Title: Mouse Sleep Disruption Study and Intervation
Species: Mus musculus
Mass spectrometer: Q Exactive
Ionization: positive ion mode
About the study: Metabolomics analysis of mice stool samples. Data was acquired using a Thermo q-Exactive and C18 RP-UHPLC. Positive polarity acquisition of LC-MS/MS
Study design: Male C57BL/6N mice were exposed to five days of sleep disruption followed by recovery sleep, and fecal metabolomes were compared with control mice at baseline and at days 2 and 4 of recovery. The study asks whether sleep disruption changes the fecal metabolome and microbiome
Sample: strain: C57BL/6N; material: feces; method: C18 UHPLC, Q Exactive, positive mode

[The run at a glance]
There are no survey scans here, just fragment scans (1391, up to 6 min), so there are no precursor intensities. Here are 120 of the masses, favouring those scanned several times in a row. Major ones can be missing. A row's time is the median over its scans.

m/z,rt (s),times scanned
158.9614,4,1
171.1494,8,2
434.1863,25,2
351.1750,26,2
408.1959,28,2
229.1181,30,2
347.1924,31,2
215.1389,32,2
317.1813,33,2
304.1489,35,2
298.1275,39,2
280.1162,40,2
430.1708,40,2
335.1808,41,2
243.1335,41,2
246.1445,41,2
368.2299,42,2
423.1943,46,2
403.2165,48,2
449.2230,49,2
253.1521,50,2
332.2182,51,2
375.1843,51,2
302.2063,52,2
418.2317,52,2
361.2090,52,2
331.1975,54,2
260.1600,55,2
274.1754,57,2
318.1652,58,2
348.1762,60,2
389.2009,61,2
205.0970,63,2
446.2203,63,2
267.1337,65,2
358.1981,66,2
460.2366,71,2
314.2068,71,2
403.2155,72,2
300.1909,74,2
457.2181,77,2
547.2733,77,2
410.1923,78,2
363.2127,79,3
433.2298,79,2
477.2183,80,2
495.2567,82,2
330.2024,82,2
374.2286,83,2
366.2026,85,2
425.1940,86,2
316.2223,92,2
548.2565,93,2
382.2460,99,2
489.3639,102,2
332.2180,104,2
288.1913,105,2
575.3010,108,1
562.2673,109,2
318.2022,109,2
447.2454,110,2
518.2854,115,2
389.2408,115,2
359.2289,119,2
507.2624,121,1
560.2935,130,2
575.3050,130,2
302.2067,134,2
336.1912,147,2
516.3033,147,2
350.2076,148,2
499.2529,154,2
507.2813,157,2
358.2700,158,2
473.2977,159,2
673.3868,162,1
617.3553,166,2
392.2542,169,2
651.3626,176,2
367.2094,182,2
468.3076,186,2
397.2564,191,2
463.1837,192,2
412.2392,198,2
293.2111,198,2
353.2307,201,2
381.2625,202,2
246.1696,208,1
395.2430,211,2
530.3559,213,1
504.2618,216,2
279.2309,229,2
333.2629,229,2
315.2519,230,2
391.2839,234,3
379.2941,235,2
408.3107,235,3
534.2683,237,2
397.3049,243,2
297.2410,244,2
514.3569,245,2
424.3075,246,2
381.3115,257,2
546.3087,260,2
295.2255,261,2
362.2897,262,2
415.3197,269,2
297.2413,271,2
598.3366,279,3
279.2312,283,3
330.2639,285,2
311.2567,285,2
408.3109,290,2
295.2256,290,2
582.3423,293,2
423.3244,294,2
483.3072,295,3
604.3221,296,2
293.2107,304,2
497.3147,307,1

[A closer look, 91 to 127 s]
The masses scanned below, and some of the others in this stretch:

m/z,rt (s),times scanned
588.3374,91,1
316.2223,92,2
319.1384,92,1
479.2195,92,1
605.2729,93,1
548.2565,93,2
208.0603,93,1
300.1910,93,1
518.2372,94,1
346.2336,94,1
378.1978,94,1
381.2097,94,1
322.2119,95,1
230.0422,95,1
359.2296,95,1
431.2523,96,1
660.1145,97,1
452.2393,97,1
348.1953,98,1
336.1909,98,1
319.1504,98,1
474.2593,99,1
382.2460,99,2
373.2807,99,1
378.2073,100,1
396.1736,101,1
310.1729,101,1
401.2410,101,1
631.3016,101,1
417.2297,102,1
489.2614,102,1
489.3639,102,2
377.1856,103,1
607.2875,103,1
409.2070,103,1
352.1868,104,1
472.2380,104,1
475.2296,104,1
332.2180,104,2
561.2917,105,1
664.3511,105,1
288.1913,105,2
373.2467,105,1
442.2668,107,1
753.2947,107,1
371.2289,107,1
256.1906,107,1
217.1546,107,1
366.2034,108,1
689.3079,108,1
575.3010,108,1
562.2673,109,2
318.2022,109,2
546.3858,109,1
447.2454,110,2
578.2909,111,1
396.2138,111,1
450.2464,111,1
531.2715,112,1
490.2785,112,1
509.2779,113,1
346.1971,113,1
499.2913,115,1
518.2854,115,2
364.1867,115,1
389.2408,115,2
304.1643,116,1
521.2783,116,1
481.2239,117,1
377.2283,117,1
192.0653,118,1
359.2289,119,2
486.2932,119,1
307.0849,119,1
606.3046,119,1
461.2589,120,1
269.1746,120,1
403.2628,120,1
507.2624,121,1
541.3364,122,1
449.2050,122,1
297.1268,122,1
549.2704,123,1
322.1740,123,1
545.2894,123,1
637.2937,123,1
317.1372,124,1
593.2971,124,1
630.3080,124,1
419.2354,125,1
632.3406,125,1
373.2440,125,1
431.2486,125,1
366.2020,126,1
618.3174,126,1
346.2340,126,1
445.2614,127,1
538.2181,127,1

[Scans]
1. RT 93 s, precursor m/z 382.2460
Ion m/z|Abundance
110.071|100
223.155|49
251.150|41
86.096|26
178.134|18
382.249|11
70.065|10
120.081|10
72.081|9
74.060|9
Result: Tentatively CCC(C)C(NC(=O)C(Cc1cnc[nH]1)NC(=O)C(N)CC(C)C)C(=O)O or a related isomer (C18H31N5O4, [M+H]+). Estimated probability 0.52. Likely class: Polypeptides.
Peaks:
382.249 = precursor
251.150 = C12H19N4O2+ (C6H13NO2 lost)
223.155 = C11H19N4O+ (C7H13NO3 lost)
178.134 = C10H16N3+
110.071 = C5H8N3+
86.096 = C5H12N+
74.060 = C3H8NO+
72.081 = C4H10N+
70.065 = C4H8N+

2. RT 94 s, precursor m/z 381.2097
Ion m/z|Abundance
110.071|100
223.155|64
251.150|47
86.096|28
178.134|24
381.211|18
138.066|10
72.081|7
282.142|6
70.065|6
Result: Low-mass fragments fit 86.096 C5H12N+, 72.081 C4H10N+, 70.065 C4H8N+. Possible markers: 86.096 (leucine or isoleucine immonium). No confident formula. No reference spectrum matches.

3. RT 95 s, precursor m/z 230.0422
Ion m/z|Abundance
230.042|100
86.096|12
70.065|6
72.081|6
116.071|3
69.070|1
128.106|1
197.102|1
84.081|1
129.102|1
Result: Tentative formulas, best first: C5H13NO7P+, score 0.74; C7H13KNO5+, score 0.10. Under C5H13NO7P+: assigned ions: 116.071 C5H10NO2+, 84.081 C5H10N+, 72.081 C4H10N+, 70.065 C4H8N+, 69.070 C5H9+. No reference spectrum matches.

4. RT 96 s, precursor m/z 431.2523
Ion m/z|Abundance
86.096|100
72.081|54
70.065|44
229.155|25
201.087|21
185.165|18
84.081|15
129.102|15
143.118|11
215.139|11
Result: Ion formula probably C19H35N4O7+. Estimated probability 0.81.
Peaks:
229.155 = C11H21N2O3+
215.139 = C10H19N2O3+
201.087 = C8H13N2O4+
185.165 = C10H21N2O+
143.118 = C7H15N2O+
86.096 = C5H12N+
84.081 = C5H10N+
72.081 = C4H10N+
70.065 = C4H8N+

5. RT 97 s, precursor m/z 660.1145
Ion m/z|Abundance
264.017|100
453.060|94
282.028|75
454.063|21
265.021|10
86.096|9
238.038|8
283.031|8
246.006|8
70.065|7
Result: Low-mass fragments fit 86.096 C5H12N+, 70.065 C4H8N+. No confident formula. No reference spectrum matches.

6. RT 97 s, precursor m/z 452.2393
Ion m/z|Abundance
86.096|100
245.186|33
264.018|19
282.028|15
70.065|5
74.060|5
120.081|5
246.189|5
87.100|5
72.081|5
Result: Low-mass fragments fit 86.096 C5H12N+, 70.065 C4H8N+. Possible markers: 86.096 (leucine or isoleucine immonium). No confident formula. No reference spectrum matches.

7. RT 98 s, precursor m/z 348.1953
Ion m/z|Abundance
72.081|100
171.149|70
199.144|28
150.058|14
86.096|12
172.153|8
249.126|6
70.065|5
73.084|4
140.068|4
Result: Tentatively Val-Val-Met, CSCCC(NC(=O)C(NC(=O)C(N)C(C)C)C(C)C)C(=O)O or a related isomer (C15H29N3O4S, [M+H]+). Estimated probability 0.55.
Peaks:
249.126 = C10H21N2O3S+ (C5H9NO lost)
199.144 = C10H19N2O2+ (C5H11NO2S lost)
171.149 = C9H19N2O+ (C6H11NO3S lost)
150.058 = C5H12NO2S+ (C10H18N2O2 lost)
86.096 = C5H12N+
72.081 = C4H10N+
70.065 = C4H8N+

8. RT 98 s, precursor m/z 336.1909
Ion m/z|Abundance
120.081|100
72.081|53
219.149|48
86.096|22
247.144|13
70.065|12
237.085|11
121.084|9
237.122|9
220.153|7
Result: C17H26N3O4+; most likely C17H25N3O4 as [M+H]+. No structure assigned. Estimated probability 0.98.
Peaks:
247.144 = C14H19N2O2+ (C3H7NO2 lost)
237.122 = C12H17N2O3+ (C5H9NO lost)
219.149 = C13H19N2O+ (C4H7NO3 lost)
86.096 = C5H12N+
72.081 = C4H10N+
70.065 = C4H8N+
Candidates for C17H25N3O4 [M+H]+, with the chance of each:
Phe-Val-Ala, CC(NC(=O)C(NC(=O)C(N)Cc1ccccc1)C(C)C)C(=O)O, p=0.45
Phe-Ala-Val, CC(NC(=O)C(N)Cc1ccccc1)C(=O)NC(C(=O)O)C(C)C, p=0.08
none of these, p=0.47

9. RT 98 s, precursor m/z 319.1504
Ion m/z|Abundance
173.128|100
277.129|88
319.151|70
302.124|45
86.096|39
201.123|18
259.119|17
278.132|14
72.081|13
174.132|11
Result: Ion formula probably C14H19N6O3+. A better scan would help confirm this. Estimated probability 0.75.
Peaks:
319.151 = precursor
302.124 = C14H16N5O3+ (NH3 lost)
277.129 = C13H17N4O3+ (CH2N2 lost)
259.119 = C13H15N4O2+ (CH4N2O lost)
86.096 = C5H12N+
72.081 = C4H10N+

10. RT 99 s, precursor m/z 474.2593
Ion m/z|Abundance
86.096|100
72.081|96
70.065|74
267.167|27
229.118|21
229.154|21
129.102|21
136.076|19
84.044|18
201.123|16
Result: Low-mass fragments fit 86.096 C5H12N+, 84.044 C4H6NO+, 72.081 C4H10N+, 70.065 C4H8N+. Possible markers: 86.096 (leucine or isoleucine immonium), 84.044 (glutamate or glutamine fragment), 70.065 (proline immonium). Tentative formulas, best first: C25H36N3O6+, score 0.14. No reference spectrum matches.

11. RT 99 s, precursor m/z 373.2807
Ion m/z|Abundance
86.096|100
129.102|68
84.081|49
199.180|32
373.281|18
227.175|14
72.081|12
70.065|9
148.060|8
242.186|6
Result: Tentatively Leu-Lys-Leu, CC(C)CC(N)C(=O)NC(CCCCN)C(=O)NC(CC(C)C)C(=O)O or a related isomer (C18H36N4O4, [M+H]+). Estimated probability 0.51.
Peaks:
373.281 = precursor
242.186 = C12H24N3O2+ (C6H13NO2 lost)
227.175 = C12H23N2O2+ (C6H14N2O2 lost)
199.180 = C11H23N2O+ (C7H14N2O3 lost)
148.060 = C5H10NO4+
86.096 = C5H12N+
84.081 = C5H10N+
72.081 = C4H10N+
70.065 = C4H8N+

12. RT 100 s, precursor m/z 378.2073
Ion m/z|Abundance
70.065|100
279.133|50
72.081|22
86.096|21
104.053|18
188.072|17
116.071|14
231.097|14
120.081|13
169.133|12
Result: Low-mass fragments fit 116.071 C5H10NO2+, 86.096 C5H12N+, 72.081 C4H10N+, 70.065 C4H8N+. Possible markers: 86.096 (leucine or isoleucine immonium), 70.065 (proline immonium). No confident formula. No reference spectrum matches.

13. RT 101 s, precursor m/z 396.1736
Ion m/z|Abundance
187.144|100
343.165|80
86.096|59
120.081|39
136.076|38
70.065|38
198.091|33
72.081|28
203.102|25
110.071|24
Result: Ion formula probably C18H26N3O7+. A better scan would help confirm this. Estimated probability 0.53.
Peaks:
203.102 = C8H15N2O4+ (C10H11NO3 lost)
198.091 = C13H12NO+ (C5H14N2O6 lost)
187.144 = C9H19N2O2+
136.076 = C8H10NO+
110.071 = C5H8N3+
86.096 = C5H12N+
72.081 = C4H10N+
70.065 = C4H8N+
Candidates for C18H25N3O7 [M+H]+, with the chance of each:
Glu-Thr-Phe, CC(O)C(NC(=O)C(N)CCC(=O)O)C(=O)NC(Cc1ccccc1)C(=O)O, p=0.21
none of these, p=0.79

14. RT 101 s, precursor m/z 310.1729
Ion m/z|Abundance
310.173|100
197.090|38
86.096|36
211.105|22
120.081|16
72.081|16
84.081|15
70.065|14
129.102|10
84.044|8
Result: C13H25N3NaO4+; most likely C13H25N3O4 as [M+Na]+. No structure assigned. Estimated probability 0.89.
Peaks:
310.173 = precursor
211.105 = C8H16N2NaO3+ (C5H9NO lost)
197.090 = C7H14N2NaO3+ (C6H11NO lost)
86.096 = C5H12N+
84.081 = C5H10N+
84.044 = C4H6NO+
72.081 = C4H10N+
70.065 = C4H8N+
Candidates for C13H25N3O4 [M+Na]+, with the chance of each:
Ile-Gly-Val, CCC(C)C(N)C(=O)NCC(=O)NC(C(=O)O)C(C)C, p=0.13
none of these, p=0.87

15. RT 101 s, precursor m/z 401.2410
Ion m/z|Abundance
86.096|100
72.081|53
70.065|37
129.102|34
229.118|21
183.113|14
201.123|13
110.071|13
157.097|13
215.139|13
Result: C18H33N4O6+; most likely C18H32N4O6 as [M+H]+. No structure assigned. Estimated probability 0.86.
Peaks:
229.118 = C10H17N2O4+ (C8H16N2O2 lost)
215.139 = C10H19N2O3+ (C8H14N2O3 lost)
201.123 = C9H17N2O3+
183.113 = C9H15N2O2+
157.097 = C7H13N2O2+
110.071 = C5H8N3+
86.096 = C5H12N+
72.081 = C4H10N+
70.065 = C4H8N+

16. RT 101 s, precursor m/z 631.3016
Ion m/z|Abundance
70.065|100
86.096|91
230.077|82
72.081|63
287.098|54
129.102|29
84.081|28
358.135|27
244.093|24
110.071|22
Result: Low-mass fragments fit 86.096 C5H12N+, 84.081 C5H10N+, 72.081 C4H10N+, 70.065 C4H8N+. Possible markers: 86.096 (leucine or isoleucine immonium), 84.081 (lysine or pipecolate immonium), 70.065 (proline immonium). No confident formula. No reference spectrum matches.

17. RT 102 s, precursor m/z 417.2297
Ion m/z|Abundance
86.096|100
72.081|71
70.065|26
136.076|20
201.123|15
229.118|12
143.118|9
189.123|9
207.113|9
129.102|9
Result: Low-mass fragments fit 86.096 C5H12N+, 72.081 C4H10N+, 70.065 C4H8N+. Possible markers: 86.096 (leucine or isoleucine immonium), 70.065 (proline immonium). No confident formula. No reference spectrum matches.

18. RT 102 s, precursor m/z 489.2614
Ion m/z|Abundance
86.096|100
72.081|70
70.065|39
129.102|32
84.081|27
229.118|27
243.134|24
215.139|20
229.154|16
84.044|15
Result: Low-mass fragments fit 86.096 C5H12N+, 84.081 C5H10N+, 84.044 C4H6NO+, 72.081 C4H10N+, 70.065 C4H8N+. Possible markers: 86.096 (leucine or isoleucine immonium), 84.081 (lysine or pipecolate immonium), 70.065 (proline immonium). No confident formula. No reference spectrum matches.

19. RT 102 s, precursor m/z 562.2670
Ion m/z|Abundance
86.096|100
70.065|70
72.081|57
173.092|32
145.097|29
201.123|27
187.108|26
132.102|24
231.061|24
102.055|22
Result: C23H40N5O11+; most likely C23H39N5O11 as [M+H]+. No structure assigned. Estimated probability 0.75.
Peaks:
231.061 = C8H11N2O6+
201.123 = C9H17N2O3+
187.108 = C8H15N2O3+
173.092 = C7H13N2O3+
145.097 = C6H13N2O2+
132.102 = C6H14NO2+
102.055 = C4H8NO2+
86.096 = C5H12N+
72.081 = C4H10N+
70.065 = C4H8N+

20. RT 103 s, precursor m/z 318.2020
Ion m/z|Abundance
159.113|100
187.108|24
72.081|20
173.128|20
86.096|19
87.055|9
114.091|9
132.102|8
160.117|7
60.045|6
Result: C14H28N3O5+; most likely C14H27N3O5 as [M+H]+. No structure assigned. Estimated probability 0.99. Likely class: Carboxylic acids and derivatives.
Peaks:
187.108 = C8H15N2O3+ (C6H13NO2 lost)
173.128 = C8H17N2O2+ (C6H11NO3 lost)
159.113 = C7H15N2O2+ (C7H13NO3 lost)
132.102 = C6H14NO2+ (C8H14N2O3 lost)
114.091 = C6H12NO+
87.055 = C3H7N2O+
86.096 = C5H12N+
72.081 = C4H10N+
60.045 = C2H6NO+
Candidates for C14H27N3O5 [M+H]+, with the chance of each:
Ser-Val-Ile, CCC(C)C(NC(=O)C(NC(=O)C(N)CO)C(C)C)C(=O)O, p=0.20
Ser-Val-Leu, CC(C)CC(NC(=O)C(NC(=O)C(N)CO)C(C)C)C(=O)O, p=0.15
Ser-Leu-Val, CC(C)CC(NC(=O)C(N)CO)C(=O)NC(C(=O)O)C(C)C, p=0.07
none of these, p=0.58

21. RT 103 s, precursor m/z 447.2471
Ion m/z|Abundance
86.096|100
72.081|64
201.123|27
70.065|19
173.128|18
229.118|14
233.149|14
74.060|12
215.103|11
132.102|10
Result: C19H35N4O8+; most likely C19H34N4O8 as [M+H]+. No structure assigned. A better scan would help confirm this. Estimated probability 0.78.
Peaks:
233.149 = C10H21N2O4+
229.118 = C10H17N2O4+
215.103 = C9H15N2O4+
201.123 = C9H17N2O3+
173.128 = C8H17N2O2+
132.102 = C6H14NO2+
86.096 = C5H12N+
74.060 = C3H8NO+
72.081 = C4H10N+
70.065 = C4H8N+

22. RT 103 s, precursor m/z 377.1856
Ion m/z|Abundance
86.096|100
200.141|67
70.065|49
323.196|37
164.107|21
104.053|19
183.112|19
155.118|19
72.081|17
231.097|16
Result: Tentatively Ile-Asn-Met, CCC(C)C(N)C(=O)NC(CC(N)=O)C(=O)NC(CCSC)C(=O)O or a related isomer (C15H28N4O5S, [M+H]+). Estimated probability 0.51. Likely class: Polypeptides.
Peaks:
231.097 = C9H15N2O5+ (C6H14N2S lost)
183.112 = C9H15N2O2+ (C6H14N2O3S lost)
164.107 = C10H14NO+
155.118 = C8H15N2O+
104.053 = C4H10NS+
86.096 = C5H12N+
72.081 = C4H10N+
70.065 = C4H8N+

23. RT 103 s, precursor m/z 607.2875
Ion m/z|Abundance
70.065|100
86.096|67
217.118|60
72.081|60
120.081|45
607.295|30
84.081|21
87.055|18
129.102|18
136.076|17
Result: Ion formula probably C26H44N6NaO7S+. Another ion of the same compound would help confirm this. Estimated probability 0.70.
Peaks:
607.295 = precursor
136.076 = C8H10NO+
87.055 = C3H7N2O+
86.096 = C5H12N+
84.081 = C5H10N+
72.081 = C4H10N+
70.065 = C4H8N+

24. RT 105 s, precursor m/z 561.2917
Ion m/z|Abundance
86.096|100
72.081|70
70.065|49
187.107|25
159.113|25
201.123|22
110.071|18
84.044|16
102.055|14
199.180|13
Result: C28H41N4O8+; most likely C14H20N2O4 as [2M+H]+. No structure assigned. Another ion of the same compound would help confirm this. Estimated probability 0.71.
Peaks:
201.123 = C9H17N2O3+
199.180 = C11H23N2O+
187.107 = C8H15N2O3+
159.113 = C7H15N2O2+
110.071 = C5H8N3+
102.055 = C4H8NO2+
86.096 = C5H12N+
84.044 = C4H6NO+
72.081 = C4H10N+
70.065 = C4H8N+

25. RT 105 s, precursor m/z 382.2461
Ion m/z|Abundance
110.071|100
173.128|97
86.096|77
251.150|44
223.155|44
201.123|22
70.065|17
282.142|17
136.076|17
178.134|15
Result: Tentatively CCC(C)C(NC(=O)C(Cc1cnc[nH]1)NC(=O)C(N)CC(C)C)C(=O)O or a related isomer (C18H31N5O4, [M+H]+). Estimated probability 0.52.
Peaks:
251.150 = C12H19N4O2+ (C6H13NO2 lost)
223.155 = C11H19N4O+ (C7H13NO3 lost)
201.123 = C9H17N2O3+ (C9H15N3O lost)
178.134 = C10H16N3+
173.128 = C8H17N2O2+
136.076 = C8H10NO+
110.071 = C5H8N3+
86.096 = C5H12N+
70.065 = C4H8N+

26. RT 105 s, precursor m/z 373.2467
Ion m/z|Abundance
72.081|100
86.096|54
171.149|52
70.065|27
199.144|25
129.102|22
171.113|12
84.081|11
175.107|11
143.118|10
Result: C17H33N4O5+; most likely C17H32N4O5 as [M+H]+. No structure assigned. Estimated probability 0.88.
Peaks:
199.144 = C10H19N2O2+ (C7H14N2O3 lost)
175.107 = C7H15N2O3+ (C10H18N2O2 lost)
171.149 = C9H19N2O+
171.113 = C8H15N2O2+
143.118 = C7H15N2O+
86.096 = C5H12N+
84.081 = C5H10N+
72.081 = C4H10N+
70.065 = C4H8N+

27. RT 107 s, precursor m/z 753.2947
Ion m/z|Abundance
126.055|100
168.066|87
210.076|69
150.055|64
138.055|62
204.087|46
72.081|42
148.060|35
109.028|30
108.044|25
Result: The ion is best explained as C31H49N2O19+.
Peaks:
210.076 = C10H12NO4+
204.087 = C8H14NO5+
168.066 = C8H10NO3+
150.055 = C8H8NO2+
148.060 = C5H10NO4+
138.055 = C7H8NO2+
126.055 = C6H8NO2+
109.028 = C6H5O2+
108.044 = C6H6NO+
72.081 = C4H10N+

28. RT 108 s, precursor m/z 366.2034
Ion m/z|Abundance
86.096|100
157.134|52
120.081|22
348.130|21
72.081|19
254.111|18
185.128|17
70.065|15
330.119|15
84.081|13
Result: C18H28N3O5+; most likely C18H27N3O5 as [M+H]+. No structure assigned. Estimated probability 0.71.
Peaks:
185.128 = C9H17N2O2+ (C9H11NO3 lost)
157.134 = C8H17N2O+
86.096 = C5H12N+
84.081 = C5H10N+
72.081 = C4H10N+
70.065 = C4H8N+

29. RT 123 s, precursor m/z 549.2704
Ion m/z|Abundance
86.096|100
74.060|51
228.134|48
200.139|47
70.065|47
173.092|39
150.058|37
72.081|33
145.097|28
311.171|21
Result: Ion formula probably C30H37N4O6+. Another ion of the same compound would help confirm this. Estimated probability 0.58.
Peaks:
311.171 = C14H23N4O4+
228.134 = C10H18N3O3+
200.139 = C9H18N3O2+
173.092 = C7H13N2O3+
145.097 = C6H13N2O2+
86.096 = C5H12N+
74.060 = C3H8NO+
72.081 = C4H10N+
70.065 = C4H8N+

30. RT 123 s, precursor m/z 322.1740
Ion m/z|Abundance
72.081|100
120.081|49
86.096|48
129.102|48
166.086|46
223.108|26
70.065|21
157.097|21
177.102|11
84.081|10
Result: Tentatively Val-Gly-Phe, CC(C)C(N)C(=O)NCC(=O)NC(Cc1ccccc1)C(=O)O or a related isomer (C16H23N3O4, [M+H]+). Estimated probability 0.64. Likely class: Polypeptides.
Peaks:
223.108 = C11H15N2O3+ (C5H9NO lost)
177.102 = C10H13N2O+ (C6H11NO3 lost)
166.086 = C9H12NO2+ (C7H12N2O2 lost)
157.097 = C7H13N2O2+ (C9H11NO2 lost)
86.096 = C5H12N+
84.081 = C5H10N+
72.081 = C4H10N+
70.065 = C4H8N+

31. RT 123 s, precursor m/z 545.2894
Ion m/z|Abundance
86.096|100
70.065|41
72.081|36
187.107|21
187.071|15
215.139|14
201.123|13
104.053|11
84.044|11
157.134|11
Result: Ion formula probably C23H41N6O9+. A better scan would help confirm this. Estimated probability 0.59.
Peaks:
215.139 = C10H19N2O3+
201.123 = C9H17N2O3+
187.107 = C8H15N2O3+
187.071 = C7H11N2O4+
157.134 = C8H17N2O+
86.096 = C5H12N+
84.044 = C4H6NO+
72.081 = C4H10N+
70.065 = C4H8N+

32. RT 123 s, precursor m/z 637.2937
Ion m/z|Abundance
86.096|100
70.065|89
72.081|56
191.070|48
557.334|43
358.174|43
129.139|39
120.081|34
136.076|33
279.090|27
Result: Low-mass fragments fit 129.139 C7H17N2+, 86.096 C5H12N+, 72.081 C4H10N+, 70.065 C4H8N+. Possible markers: 86.096 (leucine or isoleucine immonium), 70.065 (proline immonium). No confident formula. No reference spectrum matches.

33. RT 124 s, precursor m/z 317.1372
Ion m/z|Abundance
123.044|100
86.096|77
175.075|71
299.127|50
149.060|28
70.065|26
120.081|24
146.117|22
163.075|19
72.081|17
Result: Mass differences fit H2O to 299.127. Tentative formulas, best first: C12H22N4O4P+, score 0.55. Top candidate: [M+H]+ of C12H21N4O4P. Under C12H22N4O4P+: assigned ions: 299.127 C12H20N4O3P+, 86.096 C5H12N+, 72.081 C4H10N+, 70.065 C4H8N+. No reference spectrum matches.

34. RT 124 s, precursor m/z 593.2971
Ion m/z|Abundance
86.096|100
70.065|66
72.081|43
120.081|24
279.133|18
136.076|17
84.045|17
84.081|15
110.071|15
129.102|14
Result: Low-mass fragments fit 86.096 C5H12N+, 84.081 C5H10N+, 84.045 C4H6NO+, 72.081 C4H10N+, 70.065 C4H8N+. Possible markers: 86.096 (leucine or isoleucine immonium), 84.081 (lysine or pipecolate immonium), 84.045 (glutamate or glutamine fragment). No confident formula. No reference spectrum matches.

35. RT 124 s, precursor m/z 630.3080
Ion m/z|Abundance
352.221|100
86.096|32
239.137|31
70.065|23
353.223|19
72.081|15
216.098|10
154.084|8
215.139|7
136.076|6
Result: Ion formula probably C26H52N3O10S2+. Another ion of the same compound would help confirm this. Estimated probability 0.51.
Peaks:
216.098 = C8H14N3O4+
215.139 = C10H19N2O3+
136.076 = C8H10NO+
86.096 = C5H12N+
72.081 = C4H10N+
70.065 = C4H8N+

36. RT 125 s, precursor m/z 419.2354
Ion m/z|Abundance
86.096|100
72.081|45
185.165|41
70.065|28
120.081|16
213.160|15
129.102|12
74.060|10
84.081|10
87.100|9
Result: Low-mass fragments fit 86.096 C5H12N+, 84.081 C5H10N+, 74.060 C3H8NO+, 72.081 C4H10N+, 70.065 C4H8N+. Possible markers: 86.096 (leucine or isoleucine immonium), 70.065 (proline immonium). Tentative formulas, best first: C23H35N2O3S+, score 0.20. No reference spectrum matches.

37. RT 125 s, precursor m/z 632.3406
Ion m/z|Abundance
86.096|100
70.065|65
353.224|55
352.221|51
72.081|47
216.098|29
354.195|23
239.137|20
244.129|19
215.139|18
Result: Low-mass fragments fit 86.096 C5H12N+, 72.081 C4H10N+, 70.065 C4H8N+. Possible markers: 86.096 (leucine or isoleucine immonium), 70.065 (proline immonium). No confident formula. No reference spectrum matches.

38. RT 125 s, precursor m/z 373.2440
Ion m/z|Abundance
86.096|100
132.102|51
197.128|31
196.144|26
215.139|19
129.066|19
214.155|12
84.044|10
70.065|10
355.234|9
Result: Tentatively Gln-Leu-Ile, CCC(C)C(NC(=O)C(CC(C)C)NC(=O)C(N)CCC(N)=O)C(=O)O or a related isomer (C17H32N4O5, [M+H]+). Estimated probability 0.51. Likely class: Carboxylic acids and derivatives.
Peaks:
355.234 = C17H31N4O4+ (H2O lost)
215.139 = C10H19N2O3+ (C7H14N2O2 lost)
214.155 = C10H20N3O2+ (C7H13NO3 lost)
197.128 = C10H17N2O2+ (C7H16N2O3 lost)
196.144 = C10H18N3O+ (C7H15NO4 lost)
132.102 = C6H14NO2+
129.066 = C5H9N2O2+
86.096 = C5H12N+
84.044 = C4H6NO+
70.065 = C4H8N+

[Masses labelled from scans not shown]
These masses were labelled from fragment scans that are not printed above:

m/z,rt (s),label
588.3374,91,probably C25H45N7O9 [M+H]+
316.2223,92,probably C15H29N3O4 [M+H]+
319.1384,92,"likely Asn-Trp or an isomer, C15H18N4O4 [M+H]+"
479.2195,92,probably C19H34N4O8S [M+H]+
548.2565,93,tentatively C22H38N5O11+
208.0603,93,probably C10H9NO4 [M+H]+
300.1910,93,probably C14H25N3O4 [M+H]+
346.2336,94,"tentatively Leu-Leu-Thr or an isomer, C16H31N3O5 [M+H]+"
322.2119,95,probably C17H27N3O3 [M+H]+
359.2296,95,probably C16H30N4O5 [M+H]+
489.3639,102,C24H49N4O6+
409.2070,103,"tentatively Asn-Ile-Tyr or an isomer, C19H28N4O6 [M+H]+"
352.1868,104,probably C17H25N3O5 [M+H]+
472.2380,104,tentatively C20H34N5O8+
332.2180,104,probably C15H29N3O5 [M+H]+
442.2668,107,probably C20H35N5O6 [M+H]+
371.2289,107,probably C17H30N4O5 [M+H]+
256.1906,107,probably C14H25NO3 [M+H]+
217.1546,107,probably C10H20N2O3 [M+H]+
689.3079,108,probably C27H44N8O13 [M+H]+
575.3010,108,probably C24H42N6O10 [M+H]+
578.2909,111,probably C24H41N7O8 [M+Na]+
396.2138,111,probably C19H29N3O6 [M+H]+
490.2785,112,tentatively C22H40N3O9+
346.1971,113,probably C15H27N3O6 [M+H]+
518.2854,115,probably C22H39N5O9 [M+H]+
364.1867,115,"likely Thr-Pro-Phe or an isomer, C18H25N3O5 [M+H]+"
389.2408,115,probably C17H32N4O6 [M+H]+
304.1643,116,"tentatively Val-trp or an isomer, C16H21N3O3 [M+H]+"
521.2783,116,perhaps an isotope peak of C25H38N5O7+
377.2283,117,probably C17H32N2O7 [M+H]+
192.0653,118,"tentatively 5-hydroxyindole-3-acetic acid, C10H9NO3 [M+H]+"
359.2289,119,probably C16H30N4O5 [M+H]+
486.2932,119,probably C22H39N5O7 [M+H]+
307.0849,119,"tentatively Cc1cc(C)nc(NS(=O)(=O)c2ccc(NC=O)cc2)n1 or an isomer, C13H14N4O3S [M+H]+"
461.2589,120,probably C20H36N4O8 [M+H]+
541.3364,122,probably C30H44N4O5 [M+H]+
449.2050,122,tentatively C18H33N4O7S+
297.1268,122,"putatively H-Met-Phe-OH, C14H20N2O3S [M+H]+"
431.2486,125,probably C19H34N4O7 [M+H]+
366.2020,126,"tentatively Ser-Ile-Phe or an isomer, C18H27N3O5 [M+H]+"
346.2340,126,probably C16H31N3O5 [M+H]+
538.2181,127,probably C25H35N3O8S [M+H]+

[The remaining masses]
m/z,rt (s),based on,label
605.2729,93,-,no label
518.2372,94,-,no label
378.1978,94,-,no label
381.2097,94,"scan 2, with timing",probably [M+Na]+ of the molecule that gives 359.2296 (C16H30N4O5)
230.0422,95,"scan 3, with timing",probably [M+Na]+ of the molecule that gives 208.0603 (C10H9NO4)
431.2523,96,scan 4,tentatively C19H35N4O7+
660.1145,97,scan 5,no label
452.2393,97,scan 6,no label
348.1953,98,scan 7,"tentatively Val-Val-Met or an isomer, C15H29N3O4S [M+H]+"
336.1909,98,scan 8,probably C17H25N3O4 [M+H]+
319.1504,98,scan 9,tentatively C14H19N6O3+
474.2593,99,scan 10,no label
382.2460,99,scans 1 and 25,"tentatively CCC(C)C(NC(=O)C(Cc1cnc[nH]1)NC(=O)C(N)CC(C)C)C(=O)O or an isomer, C18H31N5O4 [M+H]+"
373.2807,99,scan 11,"tentatively Leu-Lys-Leu or an isomer, C18H36N4O4 [M+H]+"
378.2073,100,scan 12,no label
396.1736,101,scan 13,tentatively C18H26N3O7+
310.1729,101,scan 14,probably C13H25N3O4 [M+Na]+
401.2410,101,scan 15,probably C18H32N4O6 [M+H]+
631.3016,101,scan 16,no label
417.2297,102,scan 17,no label
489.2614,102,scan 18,no label
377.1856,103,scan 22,"tentatively Ile-Asn-Met or an isomer, C15H28N4O5S [M+H]+"
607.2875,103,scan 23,tentatively C26H44N6NaO7S+
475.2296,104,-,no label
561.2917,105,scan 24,probably C14H20N2O4 [2M+H]+
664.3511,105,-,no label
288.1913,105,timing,probably [M+H]+ of the molecule that gives 310.1729 (C13H25N3O4)
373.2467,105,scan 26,probably C17H32N4O5 [M+H]+
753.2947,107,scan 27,C31H49N2O19+
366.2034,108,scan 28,probably C18H27N3O5 [M+H]+
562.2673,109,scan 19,probably C23H39N5O11 [M+H]+
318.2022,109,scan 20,probably C14H27N3O5 [M+H]+
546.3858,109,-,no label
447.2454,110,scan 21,probably C19H34N4O8 [M+H]+
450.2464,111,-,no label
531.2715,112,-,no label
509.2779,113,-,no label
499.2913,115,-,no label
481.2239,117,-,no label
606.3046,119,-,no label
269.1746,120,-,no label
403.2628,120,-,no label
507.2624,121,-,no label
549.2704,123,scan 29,tentatively C30H37N4O6+
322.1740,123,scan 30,"tentatively Val-Gly-Phe or an isomer, C16H23N3O4 [M+H]+"
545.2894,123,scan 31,tentatively C23H41N6O9+
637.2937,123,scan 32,no label
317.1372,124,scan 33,no label
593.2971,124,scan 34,no label
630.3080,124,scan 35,tentatively C26H52N3O10S2+
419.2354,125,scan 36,no label
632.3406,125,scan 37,no label
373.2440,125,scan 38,"tentatively Gln-Leu-Ile or an isomer, C17H32N4O5 [M+H]+"
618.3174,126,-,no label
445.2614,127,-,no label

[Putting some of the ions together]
- At 93 s, 2 masses probably come from one molecule, C10H9NO4: 208.0603 [M+H]+ and 230.0422 [M+Na]+.
- At 95 s, 2 masses probably come from one molecule, C16H30N4O5: 359.2296 [M+H]+ and 381.2097 [M+Na]+.
- At 101 s, 2 masses probably come from one molecule, C13H25N3O4: 310.1729 [M+Na]+ and 288.1913 [M+H]+.